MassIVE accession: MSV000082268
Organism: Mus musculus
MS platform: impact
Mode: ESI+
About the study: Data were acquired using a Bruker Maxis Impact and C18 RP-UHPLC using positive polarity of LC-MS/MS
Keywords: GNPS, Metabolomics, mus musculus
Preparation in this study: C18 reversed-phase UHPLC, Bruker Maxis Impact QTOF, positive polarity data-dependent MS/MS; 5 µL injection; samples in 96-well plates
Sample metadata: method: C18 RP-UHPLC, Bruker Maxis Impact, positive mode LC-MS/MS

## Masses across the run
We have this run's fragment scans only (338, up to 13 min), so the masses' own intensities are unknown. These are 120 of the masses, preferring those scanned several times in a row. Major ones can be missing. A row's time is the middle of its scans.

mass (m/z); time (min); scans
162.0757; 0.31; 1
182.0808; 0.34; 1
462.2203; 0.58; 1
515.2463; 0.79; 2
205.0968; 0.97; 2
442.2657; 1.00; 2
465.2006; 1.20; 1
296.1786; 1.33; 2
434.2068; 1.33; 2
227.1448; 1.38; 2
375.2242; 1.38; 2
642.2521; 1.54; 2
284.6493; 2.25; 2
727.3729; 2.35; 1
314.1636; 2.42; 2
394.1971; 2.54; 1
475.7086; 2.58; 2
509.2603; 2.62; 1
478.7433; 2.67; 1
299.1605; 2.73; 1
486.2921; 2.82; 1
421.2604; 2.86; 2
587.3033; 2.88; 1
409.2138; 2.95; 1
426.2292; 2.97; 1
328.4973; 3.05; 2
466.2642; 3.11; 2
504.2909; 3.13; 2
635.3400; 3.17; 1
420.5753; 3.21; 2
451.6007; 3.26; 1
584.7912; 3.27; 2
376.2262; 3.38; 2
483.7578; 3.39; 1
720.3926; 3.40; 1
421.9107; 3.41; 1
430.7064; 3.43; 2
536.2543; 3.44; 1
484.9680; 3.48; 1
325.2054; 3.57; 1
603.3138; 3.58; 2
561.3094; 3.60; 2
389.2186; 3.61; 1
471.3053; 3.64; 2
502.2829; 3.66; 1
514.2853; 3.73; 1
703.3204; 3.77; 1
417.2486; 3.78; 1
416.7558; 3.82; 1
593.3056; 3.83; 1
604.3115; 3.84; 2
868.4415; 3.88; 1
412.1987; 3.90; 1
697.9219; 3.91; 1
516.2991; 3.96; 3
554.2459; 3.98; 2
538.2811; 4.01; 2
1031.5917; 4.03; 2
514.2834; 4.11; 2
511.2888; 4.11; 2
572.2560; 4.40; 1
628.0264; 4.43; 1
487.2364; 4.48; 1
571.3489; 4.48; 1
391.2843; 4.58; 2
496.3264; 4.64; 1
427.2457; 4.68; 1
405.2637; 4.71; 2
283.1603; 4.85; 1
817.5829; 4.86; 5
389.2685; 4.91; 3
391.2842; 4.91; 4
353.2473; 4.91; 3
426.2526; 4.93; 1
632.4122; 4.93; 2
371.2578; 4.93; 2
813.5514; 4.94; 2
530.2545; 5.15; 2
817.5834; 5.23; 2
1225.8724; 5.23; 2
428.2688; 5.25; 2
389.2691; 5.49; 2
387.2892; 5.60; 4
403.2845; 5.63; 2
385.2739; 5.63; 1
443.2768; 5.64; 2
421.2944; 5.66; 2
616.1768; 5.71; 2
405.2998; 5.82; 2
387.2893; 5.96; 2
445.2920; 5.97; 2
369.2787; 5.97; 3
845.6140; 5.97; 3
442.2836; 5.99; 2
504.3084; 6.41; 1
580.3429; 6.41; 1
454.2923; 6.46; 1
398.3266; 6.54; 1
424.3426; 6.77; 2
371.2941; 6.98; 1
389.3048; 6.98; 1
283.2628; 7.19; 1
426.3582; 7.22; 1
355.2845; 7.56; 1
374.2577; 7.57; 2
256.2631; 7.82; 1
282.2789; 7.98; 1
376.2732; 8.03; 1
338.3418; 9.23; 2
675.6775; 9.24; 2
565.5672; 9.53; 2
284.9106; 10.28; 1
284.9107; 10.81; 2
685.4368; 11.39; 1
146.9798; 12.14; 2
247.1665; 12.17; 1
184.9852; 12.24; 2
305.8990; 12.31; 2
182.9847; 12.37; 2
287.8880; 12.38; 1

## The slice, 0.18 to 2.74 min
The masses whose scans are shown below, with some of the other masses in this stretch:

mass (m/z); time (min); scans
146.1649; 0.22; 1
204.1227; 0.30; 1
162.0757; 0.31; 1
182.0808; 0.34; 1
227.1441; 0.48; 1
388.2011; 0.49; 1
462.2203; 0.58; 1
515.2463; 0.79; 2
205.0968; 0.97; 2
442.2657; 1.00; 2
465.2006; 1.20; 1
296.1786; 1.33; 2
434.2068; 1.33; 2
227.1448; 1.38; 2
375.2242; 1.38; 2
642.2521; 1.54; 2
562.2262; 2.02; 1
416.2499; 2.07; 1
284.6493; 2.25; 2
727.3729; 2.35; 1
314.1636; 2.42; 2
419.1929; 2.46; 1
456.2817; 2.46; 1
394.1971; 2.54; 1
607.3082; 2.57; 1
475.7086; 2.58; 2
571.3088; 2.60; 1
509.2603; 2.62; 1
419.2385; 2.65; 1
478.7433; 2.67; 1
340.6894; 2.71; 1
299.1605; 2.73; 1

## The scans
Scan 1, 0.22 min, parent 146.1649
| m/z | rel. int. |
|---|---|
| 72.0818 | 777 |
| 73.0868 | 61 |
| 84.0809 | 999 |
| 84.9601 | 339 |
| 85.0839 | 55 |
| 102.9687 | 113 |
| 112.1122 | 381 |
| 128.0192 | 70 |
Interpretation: Tentative composition C7H20N3+. The call may need more than this one scan. Some main peaks are unassigned, so the spectrum may be mixed.

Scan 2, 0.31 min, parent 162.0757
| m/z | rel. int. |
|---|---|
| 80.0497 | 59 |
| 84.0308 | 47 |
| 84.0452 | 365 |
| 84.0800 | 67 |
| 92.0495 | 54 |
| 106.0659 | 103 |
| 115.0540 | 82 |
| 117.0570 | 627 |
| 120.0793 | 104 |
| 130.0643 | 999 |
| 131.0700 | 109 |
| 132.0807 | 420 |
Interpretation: Composition C6H12NO4+; not identified further. A better scan would help confirm this. Some main peaks are unassigned, so the spectrum may be mixed.

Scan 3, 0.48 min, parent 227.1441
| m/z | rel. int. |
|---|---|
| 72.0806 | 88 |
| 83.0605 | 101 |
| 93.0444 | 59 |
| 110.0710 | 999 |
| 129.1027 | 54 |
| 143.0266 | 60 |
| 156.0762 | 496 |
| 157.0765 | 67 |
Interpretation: No annotation.

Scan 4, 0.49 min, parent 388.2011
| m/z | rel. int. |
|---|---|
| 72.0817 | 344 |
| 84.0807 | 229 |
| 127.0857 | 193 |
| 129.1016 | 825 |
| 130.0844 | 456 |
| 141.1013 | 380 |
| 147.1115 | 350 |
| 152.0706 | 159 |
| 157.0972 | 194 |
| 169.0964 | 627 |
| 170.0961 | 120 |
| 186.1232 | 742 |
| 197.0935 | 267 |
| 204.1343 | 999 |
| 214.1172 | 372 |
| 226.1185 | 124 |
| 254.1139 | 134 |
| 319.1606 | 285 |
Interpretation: Fragments with one fitting formula: 170.0961 C12H12N+, 169.0964 C8H13N2O2+, 157.0972 C7H13N2O2+, 152.0706 C8H10NO2+, 129.1016 C6H13N2O+, 84.0807 C5H10N+. Often a marker: 84.0807 (lysine or pipecolate immonium); isomers are possible. Tentative formulas, best first: C16H30N5O4S+, score 0.20.

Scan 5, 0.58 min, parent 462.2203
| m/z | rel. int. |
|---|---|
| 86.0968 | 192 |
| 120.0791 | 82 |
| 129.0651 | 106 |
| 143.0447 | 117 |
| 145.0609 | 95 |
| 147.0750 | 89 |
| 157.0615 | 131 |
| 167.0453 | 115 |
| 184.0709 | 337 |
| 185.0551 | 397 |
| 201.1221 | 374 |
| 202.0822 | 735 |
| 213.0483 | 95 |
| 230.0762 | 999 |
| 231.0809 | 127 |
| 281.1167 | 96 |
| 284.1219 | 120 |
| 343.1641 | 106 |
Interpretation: Fragments with one fitting formula: 145.0609 C5H9N2O3+, 143.0447 C5H7N2O3+, 129.0651 C5H9N2O2+.

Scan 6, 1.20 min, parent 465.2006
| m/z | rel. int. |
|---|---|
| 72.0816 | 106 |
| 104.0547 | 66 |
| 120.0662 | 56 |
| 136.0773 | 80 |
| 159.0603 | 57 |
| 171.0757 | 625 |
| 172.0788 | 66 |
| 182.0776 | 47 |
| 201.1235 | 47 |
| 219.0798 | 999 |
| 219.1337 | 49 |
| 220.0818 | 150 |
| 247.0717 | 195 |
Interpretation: Composition C18H33N4O8S+; not identified further.
Annotated peaks: 120.0662 = C4H10NO3+; 171.0757 = C7H11N2O3+; 182.0776 = C4H12N3O5+; 201.1235 = C9H17N2O3+; 219.1337 = C9H19N2O4+; 247.0717 = C12H11N2O4+

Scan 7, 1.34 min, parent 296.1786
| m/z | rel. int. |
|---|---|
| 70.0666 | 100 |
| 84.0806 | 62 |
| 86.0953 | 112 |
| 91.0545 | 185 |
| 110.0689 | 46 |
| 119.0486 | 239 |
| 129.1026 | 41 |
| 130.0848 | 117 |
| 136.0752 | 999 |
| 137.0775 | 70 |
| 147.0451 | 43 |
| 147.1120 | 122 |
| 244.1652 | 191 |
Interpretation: Fragments with one fitting formula: 136.0752 C8H10NO+, 91.0545 C7H7+, 84.0806 C5H10N+. Often a marker: 136.0752 (tyrosine immonium), 91.0545 (benzyl or tropylium); isomers are possible. Tentative formulas, best first: C15H26N3OS+, score 0.09.

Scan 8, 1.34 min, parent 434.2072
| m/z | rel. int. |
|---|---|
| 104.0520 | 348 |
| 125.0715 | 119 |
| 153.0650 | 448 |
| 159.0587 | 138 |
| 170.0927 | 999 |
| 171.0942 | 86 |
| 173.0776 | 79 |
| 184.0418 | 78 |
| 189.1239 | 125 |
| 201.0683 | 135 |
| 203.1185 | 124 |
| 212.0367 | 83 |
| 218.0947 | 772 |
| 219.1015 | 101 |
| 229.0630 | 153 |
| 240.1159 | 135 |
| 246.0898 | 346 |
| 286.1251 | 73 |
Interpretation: Likely formula C17H31N5O6S ([M+H]+, ion C17H32N5O6S+).
Annotated peaks: 104.0520 = C4H10NS+; 125.0715 = C6H9N2O+; 153.0650 = C7H9N2O2+; 159.0587 = C6H11N2OS+; 170.0927 = C7H12N3O2+; 184.0418 = C8H10NO2S+; 189.1239 = C8H17N2O3+; 201.0683 = C8H13N2O2S+; 212.0367 = C9H10NO3S+; 218.0947 = C8H16N3O2S+; 219.1015 = C13H15O3+; 240.1159 = C11H18N3OS+; 246.0898 = C9H16N3O3S+
Candidates for C17H31N5O6S [M+H]+, with the chance of each: CSCCC(NC(=O)C(N)CC(N)=O)C(=O)NC(C(=O)NC(C)C(=O)O)C(C)C (in silico) (0.18); not listed (0.82)

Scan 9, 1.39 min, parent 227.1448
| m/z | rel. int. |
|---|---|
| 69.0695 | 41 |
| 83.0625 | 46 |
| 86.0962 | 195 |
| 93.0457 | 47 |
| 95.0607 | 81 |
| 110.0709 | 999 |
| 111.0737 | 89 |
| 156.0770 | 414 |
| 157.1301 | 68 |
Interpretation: Unassigned.

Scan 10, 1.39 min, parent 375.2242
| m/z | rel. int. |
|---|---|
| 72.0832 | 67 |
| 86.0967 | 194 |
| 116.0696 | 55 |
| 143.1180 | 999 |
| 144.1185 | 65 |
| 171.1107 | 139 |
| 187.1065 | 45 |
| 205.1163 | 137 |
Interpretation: Likely formula C16H30N4O6 ([M+H]+, ion C16H31N4O6+). Class: Polypeptides.
Annotated peaks: 86.0967 = C5H12N+; 116.0696 = C5H10NO2+; 143.1180 = C7H15N2O+; 187.1065 = C8H15N2O3+

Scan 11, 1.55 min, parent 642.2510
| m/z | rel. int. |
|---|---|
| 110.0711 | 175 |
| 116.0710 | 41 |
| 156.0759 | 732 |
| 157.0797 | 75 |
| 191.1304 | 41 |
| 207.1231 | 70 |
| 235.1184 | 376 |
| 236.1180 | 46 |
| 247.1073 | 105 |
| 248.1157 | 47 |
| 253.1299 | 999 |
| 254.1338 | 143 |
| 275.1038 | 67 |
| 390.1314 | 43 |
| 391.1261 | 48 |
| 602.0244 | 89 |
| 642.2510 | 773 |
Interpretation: Likely formula C29H35N7O10 ([M+H]+, ion C29H36N7O10+).
Annotated peaks: 110.0711 = C5H8N3+; 116.0710 = C5H10NO2+; 156.0759 = C6H10N3O2+; 235.1184 = C11H15N4O2+; 236.1180 = C15H14N3+; 247.1073 = C13H15N2O3+; 275.1038 = C15H11N6+; 642.2510 = C29H36N7O10+ precursor
Candidates for C29H35N7O10 [M+H]+, with the chance of each: O=C(O)CC(NC(=O)C(Cc1ccc(O)cc1)NC(=O)C1CCC(=O)N1)C(=O)N1CCCC1C(=O)NC(Cc1cnc[nH]1)C(=O)O (in silico) (0.22); not listed (0.78)

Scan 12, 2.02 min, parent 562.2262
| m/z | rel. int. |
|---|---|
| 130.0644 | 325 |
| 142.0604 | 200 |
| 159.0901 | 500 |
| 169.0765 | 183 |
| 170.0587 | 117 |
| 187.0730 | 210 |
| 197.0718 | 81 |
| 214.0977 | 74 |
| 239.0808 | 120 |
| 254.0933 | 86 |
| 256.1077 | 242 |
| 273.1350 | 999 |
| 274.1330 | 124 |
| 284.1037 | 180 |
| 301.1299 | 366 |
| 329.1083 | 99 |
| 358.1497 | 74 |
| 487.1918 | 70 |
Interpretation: Likely formula C24H31N7O9 ([M+H]+, ion C24H32N7O9+).
Annotated peaks: 130.0644 = C9H8N+; 142.0604 = C5H8N3O2+; 169.0765 = C11H9N2+; 187.0730 = C8H7N6+; 214.0977 = C12H12N3O+; 239.0808 = C14H11N2O2+; 256.1077 = C14H14N3O2+; 273.1350 = C16H19NO3+•; 274.1330 = C18H16N3+; 284.1037 = C17H16O4+•; 301.1299 = C17H19NO4+•; 329.1083 = C12H17N4O7+; 487.1918 = C22H27N6O7+
Candidates for C24H31N7O9 [M+H]+, with the chance of each: NC(=O)CC(N)C(=O)NC(Cc1c[nH]c2ccccc12)C(=O)NCC(=O)NC(CCC(=O)O)C(=O)NCC(=O)O (in silico) (0.22); not listed (0.78)

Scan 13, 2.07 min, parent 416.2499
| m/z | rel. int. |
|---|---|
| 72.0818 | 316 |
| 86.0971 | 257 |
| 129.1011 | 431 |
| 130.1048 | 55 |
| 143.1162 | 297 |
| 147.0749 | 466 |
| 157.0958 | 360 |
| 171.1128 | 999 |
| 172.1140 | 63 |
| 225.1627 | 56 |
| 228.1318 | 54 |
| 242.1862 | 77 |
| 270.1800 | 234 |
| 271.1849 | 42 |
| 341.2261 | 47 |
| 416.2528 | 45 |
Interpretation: Likely formula C18H33N5O6 ([M+H]+, ion C18H34N5O6+).
Annotated peaks: 86.0971 = C5H12N+; 129.1011 = C6H13N2O+; 171.1128 = C8H15N2O2+; 242.1862 = C12H24N3O2+; 270.1800 = C13H24N3O3+; 416.2528 = C18H34N5O6+ precursor
Candidates for C18H33N5O6 [M+H]+, with the chance of each: CCC(C)C(N)C(=O)NCC(=O)NC(C(=O)NC(C)C(=O)NCC(=O)O)C(C)C (0.19); CC(C)CC(N)C(=O)NCC(=O)NC(C(=O)NC(C)C(=O)NCC(=O)O)C(C)C (in silico) (0.16); not listed (0.65)

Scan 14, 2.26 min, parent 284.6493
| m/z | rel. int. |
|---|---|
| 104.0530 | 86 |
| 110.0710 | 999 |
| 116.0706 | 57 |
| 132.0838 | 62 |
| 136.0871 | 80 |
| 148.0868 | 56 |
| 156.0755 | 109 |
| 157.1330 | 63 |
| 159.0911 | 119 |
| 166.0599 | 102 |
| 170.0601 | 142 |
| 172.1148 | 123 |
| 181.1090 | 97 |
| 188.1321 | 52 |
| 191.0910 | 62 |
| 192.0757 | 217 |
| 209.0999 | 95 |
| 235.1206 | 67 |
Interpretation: Not annotated.

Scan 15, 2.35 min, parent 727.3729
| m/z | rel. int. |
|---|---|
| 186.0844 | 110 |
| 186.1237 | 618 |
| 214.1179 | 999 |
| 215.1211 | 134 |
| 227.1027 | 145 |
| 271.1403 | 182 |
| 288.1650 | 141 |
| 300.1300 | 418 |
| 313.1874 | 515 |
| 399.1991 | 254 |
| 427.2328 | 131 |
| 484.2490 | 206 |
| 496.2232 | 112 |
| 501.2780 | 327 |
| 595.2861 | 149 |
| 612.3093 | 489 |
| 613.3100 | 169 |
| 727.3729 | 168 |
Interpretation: Not annotated.

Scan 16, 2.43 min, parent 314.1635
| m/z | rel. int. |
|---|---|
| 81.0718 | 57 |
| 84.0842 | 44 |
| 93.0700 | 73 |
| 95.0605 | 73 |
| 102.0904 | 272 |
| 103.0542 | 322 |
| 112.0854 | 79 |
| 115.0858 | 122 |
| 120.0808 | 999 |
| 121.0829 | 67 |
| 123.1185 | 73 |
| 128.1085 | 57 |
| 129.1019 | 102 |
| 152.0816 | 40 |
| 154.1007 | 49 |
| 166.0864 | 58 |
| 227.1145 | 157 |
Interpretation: Fragments with one fitting formula: 129.1019 C6H13N2O+, 120.0808 C8H10N+, 103.0542 C8H7+, 95.0605 C5H7N2+, 93.0700 C7H9+. Often a marker: 120.0808 (phenylalanine immonium); isomers are possible.

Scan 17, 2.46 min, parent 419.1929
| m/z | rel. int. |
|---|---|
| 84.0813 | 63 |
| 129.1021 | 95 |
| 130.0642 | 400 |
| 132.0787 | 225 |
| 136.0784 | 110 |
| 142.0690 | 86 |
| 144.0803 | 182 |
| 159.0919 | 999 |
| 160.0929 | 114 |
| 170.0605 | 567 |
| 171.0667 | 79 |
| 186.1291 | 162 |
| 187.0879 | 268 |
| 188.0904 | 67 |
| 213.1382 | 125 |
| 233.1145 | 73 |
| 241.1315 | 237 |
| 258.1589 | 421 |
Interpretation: [M+H]+ of C20H26N4O6; a weak lead is CC(C)C(NC(=O)C(N)Cc1c[nH]c2ccccc12)C(=O)NC(CC(=O)O)C(=O)O or something close to it. Class: Polypeptides.
Annotated peaks: 84.0813 = C5H10N+; 129.1021 = C6H13N2O+; 130.0642 = C9H8N+; 144.0803 = C10H10N+; 159.0919 = C10H11N2+; 170.0605 = C11H8NO+; 213.1382 = C14H17N2+; 258.1589 = C15H20N3O+

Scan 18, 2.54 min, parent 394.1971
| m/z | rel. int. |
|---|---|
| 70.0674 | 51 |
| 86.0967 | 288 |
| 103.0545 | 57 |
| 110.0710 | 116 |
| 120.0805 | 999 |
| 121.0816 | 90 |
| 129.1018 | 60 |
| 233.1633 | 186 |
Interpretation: Likely formula C19H27N3O6 ([M+H]+, ion C19H28N3O6+).
Annotated peaks: 86.0967 = C5H12N+; 103.0545 = C8H7+; 110.0710 = C5H8N3+; 120.0805 = C8H10N+; 129.1018 = C6H13N2O+; 233.1633 = C14H21N2O+
Candidates for C19H27N3O6 [M+H]+, with the chance of each: Leu-Phe-Asp, CC(C)CC(N)C(=O)NC(Cc1ccccc1)C(=O)NC(CC(=O)O)C(=O)O (0.18); Ile-Phe-Asp, CCC(C)C(N)C(=O)NC(Cc1ccccc1)C(=O)NC(CC(=O)O)C(=O)O (0.05); not listed (0.77)

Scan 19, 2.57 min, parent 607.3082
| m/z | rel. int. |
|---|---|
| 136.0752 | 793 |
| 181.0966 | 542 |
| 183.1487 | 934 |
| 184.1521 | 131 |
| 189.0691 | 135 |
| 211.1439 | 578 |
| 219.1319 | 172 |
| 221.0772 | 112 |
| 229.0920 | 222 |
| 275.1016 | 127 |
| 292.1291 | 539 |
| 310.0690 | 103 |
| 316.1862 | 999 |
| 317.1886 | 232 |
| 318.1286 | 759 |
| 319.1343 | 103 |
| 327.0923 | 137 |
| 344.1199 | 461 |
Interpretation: Likely formula C28H42N6O9 ([M+H]+, ion C28H43N6O9+).
Annotated peaks: 136.0752 = C8H10NO+; 181.0966 = C9H13N2O2+; 183.1487 = C10H19N2O+; 189.0691 = C15H9+; 211.1439 = C11H19N2O2+; 275.1016 = C14H15N2O4+; 292.1291 = C14H18N3O4+; 310.0690 = C15H10N4O4+•; 316.1862 = C14H26N3O5+; 318.1286 = C12H20N3O7+; 327.0923 = C12H15N4O7+; 344.1199 = C12H18N5O7+
Candidates for C28H42N6O9 [M+H]+, with the chance of each: CC(C)CC(NC(=O)C1CCCN1C(=O)C(CCC(N)=O)NC(=O)C(N)Cc1ccc(O)cc1)C(=O)NC(CO)C(=O)O (in silico) (0.08); CCC(C)C(NC(=O)C1CCCN1C(=O)C(CCC(N)=O)NC(=O)C(N)Cc1ccc(O)cc1)C(=O)NC(CO)C(=O)O (in silico) (0.05); not listed (0.87)

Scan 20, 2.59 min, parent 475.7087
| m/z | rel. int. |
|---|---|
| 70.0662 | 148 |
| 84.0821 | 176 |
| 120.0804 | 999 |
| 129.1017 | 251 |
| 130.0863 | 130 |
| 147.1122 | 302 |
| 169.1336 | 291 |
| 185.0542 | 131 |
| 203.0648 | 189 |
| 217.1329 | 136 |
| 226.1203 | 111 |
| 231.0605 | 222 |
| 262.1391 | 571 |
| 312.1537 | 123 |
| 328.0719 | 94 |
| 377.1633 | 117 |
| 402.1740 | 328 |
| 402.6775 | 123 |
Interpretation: Fragments with one fitting formula: 169.1336 C9H17N2O+, 147.1122 C6H15N2O2+, 130.0863 C6H12NO2+, 129.1017 C6H13N2O+, 120.0804 C8H10N+. Often a marker: 120.0804 (phenylalanine immonium); isomers are possible.

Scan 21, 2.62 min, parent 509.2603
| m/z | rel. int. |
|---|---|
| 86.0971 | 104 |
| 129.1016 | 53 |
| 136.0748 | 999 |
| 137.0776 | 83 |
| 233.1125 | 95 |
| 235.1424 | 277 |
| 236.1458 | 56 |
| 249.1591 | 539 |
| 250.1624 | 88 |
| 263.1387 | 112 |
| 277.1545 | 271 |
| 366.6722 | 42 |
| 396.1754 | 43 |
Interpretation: Likely formula C24H36N4O8 ([M+H]+, ion C24H37N4O8+).
Annotated peaks: 86.0971 = C5H12N+; 129.1016 = C6H13N2O+; 136.0748 = C8H10NO+; 233.1125 = C9H17N2O5+; 249.1591 = C14H21N2O2+; 263.1387 = C14H19N2O3+; 277.1545 = C15H21N2O3+; 396.1754 = C18H26N3O7+

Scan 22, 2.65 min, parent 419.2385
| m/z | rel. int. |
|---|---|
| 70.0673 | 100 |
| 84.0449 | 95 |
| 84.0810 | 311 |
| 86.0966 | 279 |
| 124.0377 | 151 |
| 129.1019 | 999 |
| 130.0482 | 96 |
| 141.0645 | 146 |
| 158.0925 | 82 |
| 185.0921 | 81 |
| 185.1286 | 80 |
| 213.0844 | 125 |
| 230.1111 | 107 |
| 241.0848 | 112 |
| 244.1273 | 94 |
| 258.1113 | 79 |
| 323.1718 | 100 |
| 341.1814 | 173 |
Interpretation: Fragments with one fitting formula: 158.0925 C6H12N3O2+, 129.1019 C6H13N2O+, 86.0966 C5H12N+, 84.0810 C5H10N+. Often a marker: 86.0966 (leucine or isoleucine immonium), 84.0810 (lysine or pipecolate immonium); isomers are possible.

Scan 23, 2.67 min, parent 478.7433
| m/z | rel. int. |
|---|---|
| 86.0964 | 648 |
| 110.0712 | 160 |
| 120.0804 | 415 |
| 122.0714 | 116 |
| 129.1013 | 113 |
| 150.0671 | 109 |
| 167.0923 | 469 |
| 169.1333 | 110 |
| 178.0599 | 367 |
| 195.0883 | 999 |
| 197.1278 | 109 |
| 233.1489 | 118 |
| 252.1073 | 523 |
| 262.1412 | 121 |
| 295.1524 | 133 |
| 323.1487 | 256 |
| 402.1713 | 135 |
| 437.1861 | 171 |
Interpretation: Fragments with one fitting formula: 169.1333 C9H17N2O+, 167.0923 C7H11N4O+, 122.0714 C6H8N3+, 120.0804 C8H10N+, 110.0712 C5H8N3+, 86.0964 C5H12N+. Often a marker: 120.0804 (phenylalanine immonium), 110.0712 (histidine immonium), 86.0964 (leucine or isoleucine immonium); isomers are possible.

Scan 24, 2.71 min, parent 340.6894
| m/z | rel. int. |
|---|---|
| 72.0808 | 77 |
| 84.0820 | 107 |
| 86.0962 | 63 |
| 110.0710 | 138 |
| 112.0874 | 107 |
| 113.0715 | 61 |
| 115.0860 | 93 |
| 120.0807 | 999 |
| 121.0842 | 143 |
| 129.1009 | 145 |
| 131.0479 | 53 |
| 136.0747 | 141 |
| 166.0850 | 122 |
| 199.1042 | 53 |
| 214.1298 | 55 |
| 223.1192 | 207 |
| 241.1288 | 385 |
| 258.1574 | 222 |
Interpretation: Fragments with one fitting formula: 120.0807 C8H10N+, 115.0860 C5H11N2O+, 110.0710 C5H8N3+, 86.0962 C5H12N+, 72.0808 C4H10N+. Often a marker: 120.0807 (phenylalanine immonium); isomers are possible.

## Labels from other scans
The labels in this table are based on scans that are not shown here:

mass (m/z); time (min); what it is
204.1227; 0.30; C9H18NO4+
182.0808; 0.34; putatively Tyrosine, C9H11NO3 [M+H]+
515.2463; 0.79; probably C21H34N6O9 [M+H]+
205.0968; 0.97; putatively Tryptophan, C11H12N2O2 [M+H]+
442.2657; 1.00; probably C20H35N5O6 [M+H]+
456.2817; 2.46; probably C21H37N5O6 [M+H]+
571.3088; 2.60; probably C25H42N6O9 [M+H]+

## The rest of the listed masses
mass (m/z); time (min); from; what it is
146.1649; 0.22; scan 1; tentatively C7H20N3+ (the spectrum may be mixed)
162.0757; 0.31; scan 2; probably C6H12NO4+ (the spectrum may be mixed)
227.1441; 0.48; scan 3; unknown
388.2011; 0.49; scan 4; unknown
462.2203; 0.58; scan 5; unknown
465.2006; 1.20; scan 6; C18H33N4O8S+
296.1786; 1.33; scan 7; unknown
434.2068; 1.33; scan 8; probably C17H31N5O6S [M+H]+
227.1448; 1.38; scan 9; unknown
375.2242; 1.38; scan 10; probably C16H30N4O6 [M+H]+
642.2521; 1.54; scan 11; probably C29H35N7O10 [M+H]+
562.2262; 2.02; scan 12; probably C24H31N7O9 [M+H]+
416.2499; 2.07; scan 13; probably C18H33N5O6 [M+H]+
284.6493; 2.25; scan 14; unknown
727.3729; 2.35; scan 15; unknown
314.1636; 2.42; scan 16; unknown
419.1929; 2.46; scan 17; tentatively CC(C)C(NC(=O)C(N)Cc1c[nH]c2ccccc12)C(=O)NC(CC(=O)O)C(=O)O or an isomer, C20H26N4O6 [M+H]+
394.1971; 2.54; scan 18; probably C19H27N3O6 [M+H]+
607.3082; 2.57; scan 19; probably C28H42N6O9 [M+H]+
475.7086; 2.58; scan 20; unknown
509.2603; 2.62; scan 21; probably C24H36N4O8 [M+H]+
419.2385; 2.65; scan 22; unknown
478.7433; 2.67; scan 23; unknown
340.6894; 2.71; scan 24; unknown
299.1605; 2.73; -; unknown